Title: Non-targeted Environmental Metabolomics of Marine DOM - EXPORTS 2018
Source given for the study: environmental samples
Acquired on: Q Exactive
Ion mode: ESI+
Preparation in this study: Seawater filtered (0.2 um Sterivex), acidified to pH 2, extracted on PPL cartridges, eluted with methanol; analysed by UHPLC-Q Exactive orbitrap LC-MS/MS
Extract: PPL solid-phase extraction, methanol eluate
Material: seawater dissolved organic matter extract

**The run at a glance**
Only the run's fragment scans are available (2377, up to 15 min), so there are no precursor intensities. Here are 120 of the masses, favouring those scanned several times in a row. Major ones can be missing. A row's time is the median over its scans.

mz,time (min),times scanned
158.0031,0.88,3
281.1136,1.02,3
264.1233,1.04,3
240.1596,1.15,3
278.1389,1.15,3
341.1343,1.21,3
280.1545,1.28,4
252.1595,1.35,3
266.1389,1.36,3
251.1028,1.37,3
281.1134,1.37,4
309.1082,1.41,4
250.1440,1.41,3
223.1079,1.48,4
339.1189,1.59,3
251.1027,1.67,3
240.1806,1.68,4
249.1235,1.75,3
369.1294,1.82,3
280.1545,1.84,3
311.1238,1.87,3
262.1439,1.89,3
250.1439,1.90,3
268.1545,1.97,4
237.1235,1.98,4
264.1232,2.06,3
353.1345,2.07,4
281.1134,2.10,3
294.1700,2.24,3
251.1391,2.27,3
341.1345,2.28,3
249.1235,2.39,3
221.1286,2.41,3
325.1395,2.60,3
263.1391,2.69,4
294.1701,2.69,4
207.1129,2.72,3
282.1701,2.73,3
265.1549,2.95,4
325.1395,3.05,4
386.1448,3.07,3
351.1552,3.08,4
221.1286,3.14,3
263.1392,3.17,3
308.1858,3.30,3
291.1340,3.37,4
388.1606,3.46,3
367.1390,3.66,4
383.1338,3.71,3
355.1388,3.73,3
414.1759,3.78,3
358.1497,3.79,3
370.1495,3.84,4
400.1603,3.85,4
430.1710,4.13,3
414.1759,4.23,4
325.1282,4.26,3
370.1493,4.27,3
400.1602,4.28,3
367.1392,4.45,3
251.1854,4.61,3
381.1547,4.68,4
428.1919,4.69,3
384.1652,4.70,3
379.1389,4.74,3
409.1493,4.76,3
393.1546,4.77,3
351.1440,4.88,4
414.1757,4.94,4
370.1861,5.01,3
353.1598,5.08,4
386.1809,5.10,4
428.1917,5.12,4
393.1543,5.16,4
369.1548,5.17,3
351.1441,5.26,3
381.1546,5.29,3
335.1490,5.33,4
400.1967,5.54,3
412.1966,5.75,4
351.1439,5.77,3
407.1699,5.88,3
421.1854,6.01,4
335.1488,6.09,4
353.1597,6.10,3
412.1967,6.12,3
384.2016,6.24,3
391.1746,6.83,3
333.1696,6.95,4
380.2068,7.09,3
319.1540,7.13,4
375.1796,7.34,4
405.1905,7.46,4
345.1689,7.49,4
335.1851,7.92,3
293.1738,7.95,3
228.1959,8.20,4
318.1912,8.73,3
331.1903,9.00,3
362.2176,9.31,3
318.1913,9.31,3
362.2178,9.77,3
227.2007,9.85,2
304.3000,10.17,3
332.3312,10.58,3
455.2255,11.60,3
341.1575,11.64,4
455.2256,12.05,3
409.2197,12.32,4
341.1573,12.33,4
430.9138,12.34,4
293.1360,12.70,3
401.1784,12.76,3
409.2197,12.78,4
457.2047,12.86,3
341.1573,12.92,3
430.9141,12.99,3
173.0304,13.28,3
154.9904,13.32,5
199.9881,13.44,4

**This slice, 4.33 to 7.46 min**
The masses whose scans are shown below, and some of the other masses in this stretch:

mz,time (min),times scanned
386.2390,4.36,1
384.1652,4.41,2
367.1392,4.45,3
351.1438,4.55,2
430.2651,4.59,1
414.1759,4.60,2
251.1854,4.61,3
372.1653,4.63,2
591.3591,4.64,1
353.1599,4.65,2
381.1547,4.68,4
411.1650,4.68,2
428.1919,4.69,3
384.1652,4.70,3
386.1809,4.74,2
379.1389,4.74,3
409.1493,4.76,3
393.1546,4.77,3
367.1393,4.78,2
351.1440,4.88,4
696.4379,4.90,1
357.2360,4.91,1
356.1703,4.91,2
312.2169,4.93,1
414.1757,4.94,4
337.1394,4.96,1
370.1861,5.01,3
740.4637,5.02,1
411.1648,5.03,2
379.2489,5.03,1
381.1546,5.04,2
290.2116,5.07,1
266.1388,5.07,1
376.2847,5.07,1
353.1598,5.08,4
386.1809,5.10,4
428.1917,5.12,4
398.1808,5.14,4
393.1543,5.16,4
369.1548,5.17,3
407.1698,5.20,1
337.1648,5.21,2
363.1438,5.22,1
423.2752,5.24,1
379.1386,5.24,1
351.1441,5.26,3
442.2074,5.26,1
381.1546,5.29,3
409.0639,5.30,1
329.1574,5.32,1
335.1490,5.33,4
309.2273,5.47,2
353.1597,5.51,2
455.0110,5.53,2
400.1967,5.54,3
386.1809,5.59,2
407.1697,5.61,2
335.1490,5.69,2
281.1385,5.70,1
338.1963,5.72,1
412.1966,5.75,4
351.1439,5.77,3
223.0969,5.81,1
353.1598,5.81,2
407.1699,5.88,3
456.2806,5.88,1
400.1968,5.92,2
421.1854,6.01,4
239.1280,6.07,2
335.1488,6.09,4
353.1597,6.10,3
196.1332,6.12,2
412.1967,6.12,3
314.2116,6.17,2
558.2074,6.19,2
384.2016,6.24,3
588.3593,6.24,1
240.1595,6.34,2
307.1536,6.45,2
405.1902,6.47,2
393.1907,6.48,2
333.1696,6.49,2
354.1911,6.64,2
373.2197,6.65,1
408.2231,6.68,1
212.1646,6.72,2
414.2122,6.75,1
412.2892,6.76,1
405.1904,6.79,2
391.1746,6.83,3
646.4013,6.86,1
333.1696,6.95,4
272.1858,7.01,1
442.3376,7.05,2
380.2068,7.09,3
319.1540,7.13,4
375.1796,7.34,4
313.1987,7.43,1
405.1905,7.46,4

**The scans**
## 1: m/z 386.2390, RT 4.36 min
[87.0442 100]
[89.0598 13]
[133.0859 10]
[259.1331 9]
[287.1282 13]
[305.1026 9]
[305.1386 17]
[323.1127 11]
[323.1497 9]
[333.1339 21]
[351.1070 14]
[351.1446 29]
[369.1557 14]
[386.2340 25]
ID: Ion C16H36NO9+, likely [M+NH4]+ of C16H32O9; structure open. Estimated probability 0.89.
Peaks:
m/z 87.0442 C4H7O2+
m/z 89.0598 C4H9O2+
m/z 133.0859 C6H13O3+
m/z 386.2340 C16H36NO9+ (precursor)

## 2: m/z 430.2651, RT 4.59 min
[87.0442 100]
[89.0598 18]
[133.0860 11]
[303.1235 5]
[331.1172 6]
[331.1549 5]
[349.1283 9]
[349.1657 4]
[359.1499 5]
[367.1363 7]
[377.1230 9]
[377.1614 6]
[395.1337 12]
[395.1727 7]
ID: Ion C18H40NO10+, likely [M+NH4]+ of C18H36O10; structure open. Estimated probability 0.96.
Peaks:
m/z 87.0442 C4H7O2+
m/z 89.0598 C4H9O2+
m/z 133.0860 C6H13O3+

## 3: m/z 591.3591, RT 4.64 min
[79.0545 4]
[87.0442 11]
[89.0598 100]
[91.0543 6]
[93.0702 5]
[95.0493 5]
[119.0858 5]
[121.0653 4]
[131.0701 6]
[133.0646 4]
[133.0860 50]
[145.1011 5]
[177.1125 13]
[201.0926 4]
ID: HO-PEG13-OH, OCCOCCOCCOCCOCCOCCOCCOCCOCCOCCOCCOCCOCCO; C26H54O14, [M+H]+. No standard was run. Estimated probability 0.92. Class: Organooxygen compounds.
Structure candidates for C26H54O14 [M+H]+, most likely first:
HO-PEG13-OH, OCCOCCOCCOCCOCCOCCOCCOCCOCCOCCOCCOCCOCCO 92%
none of these 8%
Peaks:
m/z 87.0442 C4H7O2+
m/z 89.0598 C4H9O2+
m/z 91.0543 C7H7+
m/z 93.0702 C7H9+
m/z 95.0493 C6H7O+
m/z 119.0858 C9H11+
m/z 131.0701 C6H11O3+
m/z 133.0646 C9H9O+
m/z 133.0860 C6H13O3+
m/z 145.1011 C11H13+
m/z 177.1125 C8H17O4+

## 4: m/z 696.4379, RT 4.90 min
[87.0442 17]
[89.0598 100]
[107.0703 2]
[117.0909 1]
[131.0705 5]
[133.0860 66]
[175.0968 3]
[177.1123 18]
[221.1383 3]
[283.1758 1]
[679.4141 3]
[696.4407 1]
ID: Likely HO-PEG15-OH, OCCOCCOCCOCCOCCOCCOCCOCCOCCOCCOCCOCCOCCOCCOCCO (C30H62O16, [M+NH4]+). Estimated probability 0.89. Class: Organooxygen compounds.
Structure candidates for C30H62O16 [M+NH4]+, most likely first:
HO-PEG15-OH, OCCOCCOCCOCCOCCOCCOCCOCCOCCOCCOCCOCCOCCOCCOCCO 89%
none of these 11%
Peaks:
m/z 87.0442 C4H7O2+
m/z 89.0598 C4H9O2+
m/z 131.0705 C6H11O3+
m/z 133.0860 C6H13O3+
m/z 177.1123 C8H17O4+
m/z 696.4407 C30H66NO16+ (precursor)

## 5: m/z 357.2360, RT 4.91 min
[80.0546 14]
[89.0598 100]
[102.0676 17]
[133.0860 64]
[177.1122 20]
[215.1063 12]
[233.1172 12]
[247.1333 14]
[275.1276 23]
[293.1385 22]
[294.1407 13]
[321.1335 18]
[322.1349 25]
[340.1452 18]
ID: By mass alone: 133.0860 C6H13O3+, 89.0598 C4H9O2+. Often a marker: 133.0860 (polyethylene glycol unit), 89.0598 (polyethylene glycol unit); isomers are possible.

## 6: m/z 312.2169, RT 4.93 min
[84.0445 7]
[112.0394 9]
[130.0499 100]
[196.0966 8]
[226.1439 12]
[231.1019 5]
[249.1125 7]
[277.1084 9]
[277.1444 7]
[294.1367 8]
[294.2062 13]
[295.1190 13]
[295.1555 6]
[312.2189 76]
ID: Ion C17H30NO4+, likely [M+H]+ of C17H29NO4; structure open. Estimated probability 0.72.
Peaks:
m/z 84.0445 C4H6NO+
m/z 112.0394 C5H6NO2+
m/z 130.0499 C5H8NO3+ (loss of C12H22O)
m/z 196.0966 C10H14NO3+ (loss of C7H16O)
m/z 226.1439 C12H20NO3+ (loss of C5H10O)
m/z 294.2062 C17H28NO3+ (loss of H2O)
m/z 312.2189 C17H30NO4+ (precursor)

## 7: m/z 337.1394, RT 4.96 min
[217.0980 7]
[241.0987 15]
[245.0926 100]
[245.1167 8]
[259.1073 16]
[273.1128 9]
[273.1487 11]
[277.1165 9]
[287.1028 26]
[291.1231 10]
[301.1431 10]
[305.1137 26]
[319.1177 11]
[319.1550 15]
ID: Mass differences fit CH4O to 305.1137. Candidate ion formulas, none certain: C16H21N2O6+ 0.41.

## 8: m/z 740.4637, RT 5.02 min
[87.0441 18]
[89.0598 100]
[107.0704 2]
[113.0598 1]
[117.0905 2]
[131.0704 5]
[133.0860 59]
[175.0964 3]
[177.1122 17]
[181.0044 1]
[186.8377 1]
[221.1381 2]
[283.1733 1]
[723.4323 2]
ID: Likely HO-PEG16-OH, OCCOCCOCCOCCOCCOCCOCCOCCOCCOCCOCCOCCOCCOCCOCCOCCO (C32H66O17, [M+NH4]+). Estimated probability 0.84. Class: Organooxygen compounds.
Structure candidates for C32H66O17 [M+NH4]+, most likely first:
HO-PEG16-OH, OCCOCCOCCOCCOCCOCCOCCOCCOCCOCCOCCOCCOCCOCCOCCOCCO 84%
none of these 16%
Peaks:
m/z 87.0441 C4H7O2+
m/z 89.0598 C4H9O2+
m/z 131.0704 C6H11O3+
m/z 133.0860 C6H13O3+
m/z 177.1122 C8H17O4+

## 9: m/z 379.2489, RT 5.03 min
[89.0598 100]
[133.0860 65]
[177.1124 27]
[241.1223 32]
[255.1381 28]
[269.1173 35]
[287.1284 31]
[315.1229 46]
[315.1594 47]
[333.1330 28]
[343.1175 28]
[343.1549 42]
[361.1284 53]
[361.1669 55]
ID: By mass alone: 133.0860 C6H13O3+, 89.0598 C4H9O2+. Often a marker: 133.0860 (polyethylene glycol unit), 89.0598 (polyethylene glycol unit); isomers are possible.

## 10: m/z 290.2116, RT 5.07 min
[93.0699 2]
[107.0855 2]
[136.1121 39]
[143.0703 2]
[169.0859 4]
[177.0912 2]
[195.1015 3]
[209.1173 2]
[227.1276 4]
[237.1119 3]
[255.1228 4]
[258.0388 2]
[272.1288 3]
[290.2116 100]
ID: Ion C18H28NO2+, likely [M+H]+ of C18H27NO2; structure open. Estimated probability 0.81.
Peaks:
m/z 93.0699 C7H9+ (loss of C11H19NO2)
m/z 107.0855 C8H11+ (loss of C10H17NO2)
m/z 136.1121 C9H14N+ (loss of C9H14O2)
m/z 177.0912 C11H13O2+ (loss of C7H15N)
m/z 290.2116 C18H28NO2+ (precursor)

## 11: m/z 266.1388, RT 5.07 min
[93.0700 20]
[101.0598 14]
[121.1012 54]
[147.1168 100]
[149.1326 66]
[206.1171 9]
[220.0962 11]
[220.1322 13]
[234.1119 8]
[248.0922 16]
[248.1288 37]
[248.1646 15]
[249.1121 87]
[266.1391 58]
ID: Composition C14H20NO4+; not identified further. Estimated probability 0.99.
Peaks:
m/z 93.0700 C7H9+ (loss of C7H11NO4)
m/z 101.0598 C5H9O2+ (loss of C9H11NO2)
m/z 121.1012 C9H13+ (loss of C5H7NO4)
m/z 147.1168 C11H15+ (loss of C3H5NO4)
m/z 149.1326 C11H17+ (loss of C3H3NO4)
m/z 206.1171 C12H16NO2+ (loss of C2H4O2)
m/z 220.0962 C12H14NO3+ (loss of C2H6O)
m/z 234.1119 C13H16NO3+ (loss of CH4O)
m/z 248.1288 C14H18NO3+ (loss of H2O)
m/z 249.1121 C14H17O4+ (loss of NH3)
m/z 266.1391 C14H20NO4+ (precursor)

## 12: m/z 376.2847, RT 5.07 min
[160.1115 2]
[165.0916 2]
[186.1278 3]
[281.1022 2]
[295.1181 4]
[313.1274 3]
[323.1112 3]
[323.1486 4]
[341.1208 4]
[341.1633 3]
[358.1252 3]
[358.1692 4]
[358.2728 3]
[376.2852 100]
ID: Tentative composition C23H38NO3+.

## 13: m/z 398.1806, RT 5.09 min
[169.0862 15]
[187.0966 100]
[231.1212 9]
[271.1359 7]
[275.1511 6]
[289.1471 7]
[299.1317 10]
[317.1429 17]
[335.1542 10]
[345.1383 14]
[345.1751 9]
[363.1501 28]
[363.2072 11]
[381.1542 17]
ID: Ion C19H28NO8+, likely [M+NH4]+ of C19H24O8; structure open. A better scan would help confirm this. Estimated probability 0.87.
Peaks:
m/z 169.0862 C9H13O3+
m/z 187.0966 C9H15O4+
m/z 381.1542 C19H25O8+ (loss of NH3)

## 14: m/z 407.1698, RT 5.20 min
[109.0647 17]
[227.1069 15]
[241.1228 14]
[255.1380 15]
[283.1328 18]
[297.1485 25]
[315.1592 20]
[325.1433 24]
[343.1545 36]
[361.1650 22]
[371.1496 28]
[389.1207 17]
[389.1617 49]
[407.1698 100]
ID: Ion C21H27O8+, likely [M+H]+ of C21H26O8; structure open. Estimated probability 0.86.
Peaks:
m/z 109.0647 C7H9O+
m/z 227.1069 C15H15O2+ (loss of C6H12O6)
m/z 241.1228 C16H17O2+ (loss of C5H10O6)
m/z 255.1380 C17H19O2+ (loss of C4H8O6)
m/z 283.1328 C18H19O3+ (loss of C3H8O5)
m/z 297.1485 C19H21O3+ (loss of C2H6O5)
m/z 315.1592 C19H23O4+ (loss of C2H4O4)
m/z 325.1433 C20H21O4+
m/z 343.1545 C20H23O5+ (loss of CH2O2 + H2O)
m/z 361.1650 C20H25O6+ (loss of CH2O2)
m/z 371.1496 C21H23O6+ (loss of 2 H2O)
m/z 407.1698 C21H27O8+ (precursor)

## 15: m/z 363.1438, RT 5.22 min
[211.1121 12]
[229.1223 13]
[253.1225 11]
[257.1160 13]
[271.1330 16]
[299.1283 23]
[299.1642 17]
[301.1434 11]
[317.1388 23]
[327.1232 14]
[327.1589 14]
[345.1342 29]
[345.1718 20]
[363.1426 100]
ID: Composition C19H23O7+; not identified further. Estimated probability 0.99.
Peaks:
m/z 211.1121 C15H15O+ (loss of C4H8O6)
m/z 229.1223 C15H17O2+ (loss of C4H6O5)
m/z 253.1225 C17H17O2+ (loss of C2H6O5)
m/z 271.1330 C17H19O3+ (loss of C2H4O4)
m/z 299.1283 C18H19O4+ (loss of CH2O2 + H2O)
m/z 301.1434 C18H21O4+ (loss of CH2O3)
m/z 317.1388 C18H21O5+ (loss of CH2O2)
m/z 327.1232 C19H19O5+ (loss of 2 H2O)
m/z 345.1342 C19H21O6+ (loss of H2O)
m/z 363.1426 C19H23O7+ (precursor)

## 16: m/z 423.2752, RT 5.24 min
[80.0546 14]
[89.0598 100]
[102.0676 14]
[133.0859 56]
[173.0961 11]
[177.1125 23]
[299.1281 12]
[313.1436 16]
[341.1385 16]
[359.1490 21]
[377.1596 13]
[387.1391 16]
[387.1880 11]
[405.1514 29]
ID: By mass alone: 133.0859 C6H13O3+, 89.0598 C4H9O2+. Often a marker: 133.0859 (polyethylene glycol unit), 89.0598 (polyethylene glycol unit); isomers are possible. Candidate ion formulas, none certain: C24H39O6+ 0.12.

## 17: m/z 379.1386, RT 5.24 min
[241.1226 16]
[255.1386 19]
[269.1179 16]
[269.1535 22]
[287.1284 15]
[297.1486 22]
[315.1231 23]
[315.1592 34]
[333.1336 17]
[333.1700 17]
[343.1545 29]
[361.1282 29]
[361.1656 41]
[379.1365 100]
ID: Mass differences fit H2O to 361.1282, CH2O2 to 333.1336, CH2O2 + H2O to 315.1231.

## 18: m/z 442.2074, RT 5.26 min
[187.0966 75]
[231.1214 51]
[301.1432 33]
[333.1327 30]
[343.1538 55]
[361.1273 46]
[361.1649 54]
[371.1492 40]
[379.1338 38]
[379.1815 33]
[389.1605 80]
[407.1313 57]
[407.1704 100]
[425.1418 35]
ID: Ion C21H32NO9+, likely [M+NH4]+ of C21H28O9; structure open. Estimated probability 0.85.
Peaks:
m/z 187.0966 C9H15O4+
m/z 301.1432 C18H21O4+
m/z 333.1327 C18H21O6+
m/z 343.1538 C20H23O5+
m/z 361.1273 C19H21O7+
m/z 361.1649 C20H25O6+
m/z 371.1492 C21H23O6+
m/z 389.1605 C21H25O7+ (loss of 2 H2O + NH3)
m/z 407.1704 C21H27O8+ (loss of H2O + NH3)

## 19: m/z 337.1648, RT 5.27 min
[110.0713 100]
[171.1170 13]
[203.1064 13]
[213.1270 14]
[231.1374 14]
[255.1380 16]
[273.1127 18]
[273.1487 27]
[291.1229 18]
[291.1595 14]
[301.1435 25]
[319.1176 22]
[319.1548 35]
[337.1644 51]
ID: Ion C18H25O6+, likely [M+H]+ of C18H24O6; structure open. Estimated probability 0.95.
Peaks:
m/z 171.1170 C13H15+ (loss of C5H10O6)
m/z 203.1064 C13H15O2+ (loss of C5H10O4)
m/z 213.1270 C15H17O+ (loss of C3H8O5)
m/z 231.1374 C15H19O2+ (loss of C3H6O4)
m/z 255.1380 C17H19O2+
m/z 273.1127 C16H17O4+
m/z 273.1487 C17H21O3+ (loss of CH2O2 + H2O)
m/z 291.1229 C16H19O5+ (loss of C2H6O)
m/z 291.1595 C17H23O4+ (loss of CH2O2)
m/z 301.1435 C18H21O4+ (loss of 2 H2O)
m/z 319.1548 C18H23O5+ (loss of H2O)
m/z 337.1644 C18H25O6+ (precursor)

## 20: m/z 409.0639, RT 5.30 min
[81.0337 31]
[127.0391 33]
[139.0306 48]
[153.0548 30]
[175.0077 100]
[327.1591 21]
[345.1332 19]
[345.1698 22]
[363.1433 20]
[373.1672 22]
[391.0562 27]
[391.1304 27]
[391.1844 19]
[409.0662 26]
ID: By mass alone: 153.0548 C8H9O3+, 127.0391 C6H7O3+, 81.0337 C5H5O+.

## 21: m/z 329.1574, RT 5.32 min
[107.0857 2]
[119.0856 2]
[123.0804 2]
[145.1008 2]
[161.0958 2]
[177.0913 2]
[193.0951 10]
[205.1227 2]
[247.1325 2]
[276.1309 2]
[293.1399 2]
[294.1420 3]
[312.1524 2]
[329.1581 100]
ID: Ion C14H26NaO7+, likely [M+Na]+ of C14H26O7; structure open. A better scan would help confirm this. Estimated probability 0.77.
Peaks:
m/z 107.0857 C8H11+
m/z 119.0856 C9H11+
m/z 145.1008 C11H13+
m/z 161.0958 C11H13O+
m/z 177.0913 C11H13O2+
m/z 205.1227 C13H17O2+
m/z 329.1581 C14H26NaO7+ (precursor)

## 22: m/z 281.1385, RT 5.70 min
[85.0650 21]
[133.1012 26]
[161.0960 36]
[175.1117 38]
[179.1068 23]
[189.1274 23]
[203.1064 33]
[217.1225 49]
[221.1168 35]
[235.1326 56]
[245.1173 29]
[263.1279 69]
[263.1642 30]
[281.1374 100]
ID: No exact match. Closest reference: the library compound, CC(C(=O)O)=C1CCC2(C)CCC(=O)C(C)C2C1=O ([M+H]+ 265.1434), shifted by +15.9949 (+O). So [M+H]+ of C15H20O5. The scaffold is a hypothesis.
Peaks:
m/z 85.0650 C5H9O+ (loss of C10H12O4)
m/z 133.1012 C10H13+ (loss of C5H8O5)
m/z 161.0960 C11H13O+ (loss of C4H8O4)
m/z 175.1117 C12H15O+ (loss of C3H6O4)
m/z 179.1068 C11H15O2+ (loss of C4H6O3)
m/z 189.1274 C13H17O+ (loss of C2H4O4)
m/z 217.1225 C14H17O2+ (loss of CH2O2 + H2O)
m/z 221.1168 C13H17O3+ (loss of C2H4O2)
m/z 235.1326 C14H19O3+ (loss of CH2O2)
m/z 245.1173 C15H17O3+ (loss of 2 H2O)
m/z 263.1279 C15H19O4+ (loss of H2O)
m/z 281.1374 C15H21O5+ (precursor)

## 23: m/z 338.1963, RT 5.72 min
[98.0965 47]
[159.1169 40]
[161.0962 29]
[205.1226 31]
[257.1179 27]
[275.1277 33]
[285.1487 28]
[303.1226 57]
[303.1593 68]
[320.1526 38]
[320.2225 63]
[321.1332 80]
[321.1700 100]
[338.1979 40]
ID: Composition C18H28NO5+; not identified further. Estimated probability 1.00.
Peaks:
m/z 159.1169 C12H15+ (loss of C6H13NO5)
m/z 161.0962 C11H13O+ (loss of C7H15NO4)
m/z 205.1226 C13H17O2+ (loss of C5H11NO3)
m/z 257.1179 C16H17O3+
m/z 275.1277 C16H19O4+
m/z 285.1487 C18H21O3+ (loss of 2 H2O + NH3)
m/z 303.1593 C18H23O4+ (loss of H2O + NH3)
m/z 321.1700 C18H25O5+ (loss of NH3)
m/z 338.1979 C18H28NO5+ (precursor)

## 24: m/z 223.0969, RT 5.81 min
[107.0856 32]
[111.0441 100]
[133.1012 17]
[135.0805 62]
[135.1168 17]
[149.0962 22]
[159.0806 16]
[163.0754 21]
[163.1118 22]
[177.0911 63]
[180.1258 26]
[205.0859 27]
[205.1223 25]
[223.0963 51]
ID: Ion C12H15O4+, likely [M+H]+ of C12H14O4; structure open. Estimated probability 0.87.
Peaks:
m/z 107.0856 C8H11+ (loss of C4H4O4)
m/z 111.0441 C6H7O2+ (loss of C6H8O2)
m/z 133.1012 C10H13+ (loss of C2H2O4)
m/z 135.0805 C9H11O+ (loss of C3H4O3)
m/z 135.1168 C10H15+ (loss of C2O4)
m/z 149.0962 C10H13O+ (loss of C2H2O3)
m/z 159.0806 C11H11O+ (loss of CH2O2 + H2O)
m/z 163.0754 C10H11O2+ (loss of C2H4O2)
m/z 177.0911 C11H13O2+ (loss of CH2O2)
m/z 205.0859 C12H13O3+ (loss of H2O)
m/z 223.0963 C12H15O4+ (precursor)

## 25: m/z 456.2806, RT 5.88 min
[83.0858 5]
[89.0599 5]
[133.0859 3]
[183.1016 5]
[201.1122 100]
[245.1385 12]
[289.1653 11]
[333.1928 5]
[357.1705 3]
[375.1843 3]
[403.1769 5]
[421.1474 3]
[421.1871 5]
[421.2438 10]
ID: Ion C20H42NO10+, likely [M+NH4]+ of C20H38O10; structure open. Estimated probability 0.96.
Structure candidates for C20H38O10 [M+NH4]+, most likely first:
O=C(O)CCCCCCC(=O)OCCOCCOCCOCCOCCOCCO (in silico) 18%
none of these 82%
Peaks:
m/z 83.0858 C6H11+
m/z 89.0599 C4H9O2+
m/z 183.1016 C10H15O3+
m/z 201.1122 C10H17O4+
m/z 245.1385 C12H21O5+
m/z 421.2438 C20H37O9+ (loss of H2O + NH3)

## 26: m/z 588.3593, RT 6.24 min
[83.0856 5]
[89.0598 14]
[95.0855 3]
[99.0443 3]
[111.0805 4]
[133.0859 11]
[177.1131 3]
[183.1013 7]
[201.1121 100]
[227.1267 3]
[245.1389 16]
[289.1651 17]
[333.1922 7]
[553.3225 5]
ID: Ion C26H54NO13+, likely [M+NH4]+ of C26H50O13; structure open. Estimated probability 0.97. Class: Fatty Acyls.
Structure candidates for C26H50O13 [M+NH4]+, most likely first:
O=C(CCCCCCC(=O)OCCOCCOCCOCCOCCO)OCCOCCOCCOCCO (in silico) 19%
none of these 81%
Peaks:
m/z 83.0856 C6H11+
m/z 89.0598 C4H9O2+
m/z 111.0805 C7H11O+
m/z 133.0859 C6H13O3+
m/z 183.1013 C10H15O3+
m/z 201.1121 C10H17O4+
m/z 245.1389 C12H21O5+
m/z 289.1651 C14H25O6+
m/z 553.3225 C26H49O12+ (loss of H2O + NH3)

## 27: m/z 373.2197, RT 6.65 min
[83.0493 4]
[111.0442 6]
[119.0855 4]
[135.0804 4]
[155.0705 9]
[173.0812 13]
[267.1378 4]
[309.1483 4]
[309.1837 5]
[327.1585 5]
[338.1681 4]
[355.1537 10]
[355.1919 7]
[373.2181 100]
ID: By mass alone: 173.0812 C8H13O4+, 155.0705 C8H11O3+, 135.0804 C9H11O+, 119.0855 C9H11+, 111.0442 C6H7O2+, 83.0493 C5H7O+.

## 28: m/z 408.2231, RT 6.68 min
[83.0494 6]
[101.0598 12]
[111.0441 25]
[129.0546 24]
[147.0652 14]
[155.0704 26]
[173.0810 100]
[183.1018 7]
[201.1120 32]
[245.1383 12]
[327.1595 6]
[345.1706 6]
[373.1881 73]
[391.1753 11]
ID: Ion C18H34NO9+, likely [M+NH4]+ of C18H30O9; structure open. Estimated probability 0.98.
Structure candidates for C18H30O9 [M+NH4]+, most likely first:
O=C(O)CCCCC(=O)OCCCCOC(=O)CCCCC(=O)OCCO (in silico) 13%
none of these 87%
Peaks:
m/z 83.0494 C5H7O+
m/z 101.0598 C5H9O2+
m/z 111.0441 C6H7O2+
m/z 129.0546 C6H9O3+
m/z 147.0652 C6H11O4+
m/z 155.0704 C8H11O3+
m/z 173.0810 C8H13O4+
m/z 183.1018 C10H15O3+
m/z 201.1120 C10H17O4+
m/z 245.1383 C12H21O5+ (loss of C6H13NO4)

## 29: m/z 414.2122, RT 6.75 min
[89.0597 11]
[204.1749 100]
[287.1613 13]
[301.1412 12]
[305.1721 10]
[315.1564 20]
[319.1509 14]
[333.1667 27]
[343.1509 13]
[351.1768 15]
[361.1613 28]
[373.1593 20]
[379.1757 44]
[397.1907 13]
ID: Composition C20H32NO8+; not identified further. A better scan would help confirm this.

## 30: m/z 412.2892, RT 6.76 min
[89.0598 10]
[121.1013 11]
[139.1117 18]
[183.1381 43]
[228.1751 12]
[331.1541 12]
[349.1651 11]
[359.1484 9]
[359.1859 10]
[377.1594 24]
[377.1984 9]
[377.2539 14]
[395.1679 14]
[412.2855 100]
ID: By mass alone: 139.1117 C9H15O+, 121.1013 C9H13+, 89.0598 C4H9O2+. Often a marker: 89.0598 (polyethylene glycol unit); isomers are possible.

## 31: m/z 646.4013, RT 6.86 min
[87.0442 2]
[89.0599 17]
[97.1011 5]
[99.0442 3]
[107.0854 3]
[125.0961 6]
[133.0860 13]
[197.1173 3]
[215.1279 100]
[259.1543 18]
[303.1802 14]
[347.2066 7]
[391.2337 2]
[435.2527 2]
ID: Ion C29H60NO14+, likely [M+NH4]+ of C29H56O14; structure open. Estimated probability 0.99.
Structure candidates for C29H56O14 [M+NH4]+, most likely first:
O=C(O)CCCCCCCC(=O)OCCOCCOCCOCCOCCOCCOCCOCCOCCOCCO (in silico) 16%
none of these 84%
Peaks:
m/z 89.0599 C4H9O2+
m/z 97.1011 C7H13+
m/z 125.0961 C8H13O+
m/z 133.0860 C6H13O3+
m/z 215.1279 C11H19O4+
m/z 259.1543 C13H23O5+
m/z 303.1802 C15H27O6+
m/z 347.2066 C17H31O7+

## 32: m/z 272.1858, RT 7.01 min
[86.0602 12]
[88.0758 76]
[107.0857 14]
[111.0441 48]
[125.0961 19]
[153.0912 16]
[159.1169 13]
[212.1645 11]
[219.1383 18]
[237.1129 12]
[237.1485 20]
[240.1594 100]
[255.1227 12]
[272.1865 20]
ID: Composition C14H26NO4+; not identified further. Estimated probability 1.00. Class: Fatty Acyls.
Peaks:
m/z 86.0602 C4H8NO+ (loss of C10H18O3)
m/z 88.0758 C4H10NO+ (loss of C10H16O3)
m/z 107.0857 C8H11+ (loss of C6H15NO4)
m/z 111.0441 C6H7O2+ (loss of C8H19NO2)
m/z 125.0961 C8H13O+ (loss of C6H13NO3)
m/z 153.0912 C9H13O2+ (loss of C5H13NO2)
m/z 159.1169 C12H15+
m/z 212.1645 C12H22NO2+ (loss of C2H4O2)
m/z 219.1383 C14H19O2+ (loss of 2 H2O + NH3)
m/z 237.1485 C14H21O3+ (loss of H2O + NH3)
m/z 240.1594 C13H22NO3+ (loss of CH4O)
m/z 272.1865 C14H26NO4+ (precursor)

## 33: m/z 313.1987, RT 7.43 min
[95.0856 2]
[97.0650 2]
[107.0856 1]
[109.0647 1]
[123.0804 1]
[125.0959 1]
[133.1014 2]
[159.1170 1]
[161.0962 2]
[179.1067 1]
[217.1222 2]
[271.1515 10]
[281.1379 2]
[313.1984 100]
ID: Ion C15H30NaO5+, likely [M+Na]+ of C15H30O5; structure open. Another ion of the same compound would help confirm this. Estimated probability 0.82.
Peaks:
m/z 95.0856 C7H11+
m/z 97.0650 C6H9O+
m/z 107.0856 C8H11+
m/z 109.0647 C7H9O+
m/z 125.0959 C8H13O+
m/z 133.1014 C10H13+
m/z 159.1170 C12H15+
m/z 161.0962 C11H13O+
m/z 271.1515 C12H24NaO5+ (loss of C3H6)
m/z 313.1984 C15H30NaO5+ (precursor)

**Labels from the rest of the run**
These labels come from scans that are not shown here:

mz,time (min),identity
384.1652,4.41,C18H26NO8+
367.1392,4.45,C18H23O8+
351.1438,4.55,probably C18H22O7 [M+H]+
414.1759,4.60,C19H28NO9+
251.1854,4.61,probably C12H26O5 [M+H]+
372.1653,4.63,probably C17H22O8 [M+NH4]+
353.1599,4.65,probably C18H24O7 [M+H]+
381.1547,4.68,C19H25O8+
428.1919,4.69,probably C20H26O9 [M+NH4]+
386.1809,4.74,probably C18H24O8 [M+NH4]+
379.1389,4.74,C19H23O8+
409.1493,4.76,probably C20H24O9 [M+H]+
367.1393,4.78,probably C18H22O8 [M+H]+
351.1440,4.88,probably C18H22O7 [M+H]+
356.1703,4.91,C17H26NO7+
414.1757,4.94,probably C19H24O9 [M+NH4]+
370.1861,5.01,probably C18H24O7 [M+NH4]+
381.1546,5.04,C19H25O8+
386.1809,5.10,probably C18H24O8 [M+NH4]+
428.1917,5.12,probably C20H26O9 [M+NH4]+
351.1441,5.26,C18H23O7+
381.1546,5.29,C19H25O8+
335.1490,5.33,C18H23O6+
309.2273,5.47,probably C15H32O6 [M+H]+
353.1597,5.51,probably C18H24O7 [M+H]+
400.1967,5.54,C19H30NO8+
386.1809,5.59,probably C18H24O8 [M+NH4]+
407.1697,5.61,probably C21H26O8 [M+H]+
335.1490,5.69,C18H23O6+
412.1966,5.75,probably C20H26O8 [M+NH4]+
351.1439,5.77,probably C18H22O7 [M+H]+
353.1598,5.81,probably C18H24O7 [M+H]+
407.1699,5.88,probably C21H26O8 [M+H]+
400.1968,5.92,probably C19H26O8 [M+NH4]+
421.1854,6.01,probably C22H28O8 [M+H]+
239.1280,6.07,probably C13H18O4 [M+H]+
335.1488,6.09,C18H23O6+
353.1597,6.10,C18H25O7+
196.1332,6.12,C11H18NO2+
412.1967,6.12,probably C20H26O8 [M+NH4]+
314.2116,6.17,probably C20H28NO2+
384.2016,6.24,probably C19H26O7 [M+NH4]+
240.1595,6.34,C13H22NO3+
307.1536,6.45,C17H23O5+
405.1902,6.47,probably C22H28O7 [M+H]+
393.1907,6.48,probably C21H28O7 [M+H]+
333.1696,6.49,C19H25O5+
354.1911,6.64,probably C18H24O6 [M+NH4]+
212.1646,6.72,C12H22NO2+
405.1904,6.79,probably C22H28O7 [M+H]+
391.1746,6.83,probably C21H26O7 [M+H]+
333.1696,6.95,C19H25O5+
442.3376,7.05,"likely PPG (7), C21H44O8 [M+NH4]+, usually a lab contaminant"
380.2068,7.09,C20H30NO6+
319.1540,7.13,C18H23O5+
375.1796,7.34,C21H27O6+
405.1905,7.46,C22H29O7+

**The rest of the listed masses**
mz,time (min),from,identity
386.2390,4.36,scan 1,probably C16H32O9 [M+NH4]+
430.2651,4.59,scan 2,probably C18H36O10 [M+NH4]+
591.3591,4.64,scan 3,"HO-PEG13-OH, C26H54O14 [M+H]+, usually a lab contaminant"
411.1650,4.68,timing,probably [M+H]+ of the molecule that gives 428.1919 (C20H26O9)
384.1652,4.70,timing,probably [M+NH4]+ of the molecule that gives 367.1393 (C18H22O8)
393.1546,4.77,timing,probably [M+H-H2O]+ of the molecule that gives 428.1919 (C20H26O9)
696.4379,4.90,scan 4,"likely HO-PEG15-OH, C30H62O16 [M+NH4]+, usually a lab contaminant"
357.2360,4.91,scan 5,unassigned
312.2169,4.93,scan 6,probably C17H29NO4 [M+H]+
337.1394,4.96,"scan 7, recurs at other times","unassigned (perhaps background, or a peak's tail)"
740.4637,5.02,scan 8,"likely HO-PEG16-OH, C32H66O17 [M+NH4]+, usually a lab contaminant"
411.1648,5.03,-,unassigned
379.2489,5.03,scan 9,unassigned
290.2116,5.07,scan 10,probably C18H27NO2 [M+H]+
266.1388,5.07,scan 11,C14H20NO4+
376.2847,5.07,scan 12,tentatively C23H38NO3+
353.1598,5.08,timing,probably [M+H]+ of the molecule that gives 370.1861 (C18H24O7)
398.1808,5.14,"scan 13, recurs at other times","probably C19H24O8 [M+NH4]+ (perhaps background, or a peak's tail)"
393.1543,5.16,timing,probably [M+H-H2O]+ of the molecule that gives 428.1917 (C20H26O9)
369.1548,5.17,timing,probably [M+H]+ of the molecule that gives 386.1809 (C18H24O8)
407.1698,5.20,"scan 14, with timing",probably [M+H-H2O]+ of the molecule that gives 442.2074 (C21H28O9)
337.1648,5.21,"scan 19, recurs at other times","probably C18H24O6 [M+H]+ (perhaps background, or a peak's tail)"
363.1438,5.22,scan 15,C19H23O7+
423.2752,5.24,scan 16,unassigned
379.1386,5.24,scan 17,unassigned
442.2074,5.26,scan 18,probably C21H28O9 [M+NH4]+
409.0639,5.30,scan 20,unassigned
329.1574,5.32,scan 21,probably C14H26O7 [M+Na]+
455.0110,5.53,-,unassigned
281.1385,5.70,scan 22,probably C15H20O5 [M+H]+
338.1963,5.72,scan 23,C18H28NO5+
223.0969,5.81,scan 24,probably C12H14O4 [M+H]+
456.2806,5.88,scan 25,probably C20H38O10 [M+NH4]+
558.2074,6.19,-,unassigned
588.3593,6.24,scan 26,probably C26H50O13 [M+NH4]+
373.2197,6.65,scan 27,unassigned
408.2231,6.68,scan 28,probably C18H30O9 [M+NH4]+
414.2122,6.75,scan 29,probably C20H32NO8+
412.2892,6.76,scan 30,unassigned
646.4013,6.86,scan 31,probably C29H56O14 [M+NH4]+
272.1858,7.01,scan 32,C14H26NO4+
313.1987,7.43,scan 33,probably C15H30O5 [M+Na]+

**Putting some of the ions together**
- At 4.69 min, 3 masses probably come from one molecule, C20H26O9: 428.1919 [M+NH4]+, 411.1650 [M+H]+ and 393.1546 [M+H-H2O]+.
- At 4.78 min, 2 masses probably come from one molecule, C18H22O8: 367.1393 [M+H]+ and 384.1652 [M+NH4]+.
- At 5.01 min, 2 masses probably come from one molecule, C18H24O7: 370.1861 [M+NH4]+ and 353.1598 [M+H]+.
- At 5.10 min, 2 masses probably come from one molecule, C18H24O8: 386.1809 [M+NH4]+ and 369.1548 [M+H]+.
- At 5.12 min, 2 masses probably come from one molecule, C20H26O9: 428.1917 [M+NH4]+ and 393.1543 [M+H-H2O]+.
- At 5.26 min, 2 masses probably come from one molecule, C21H28O9: 442.2074 [M+NH4]+ and 407.1698 [M+H-H2O]+.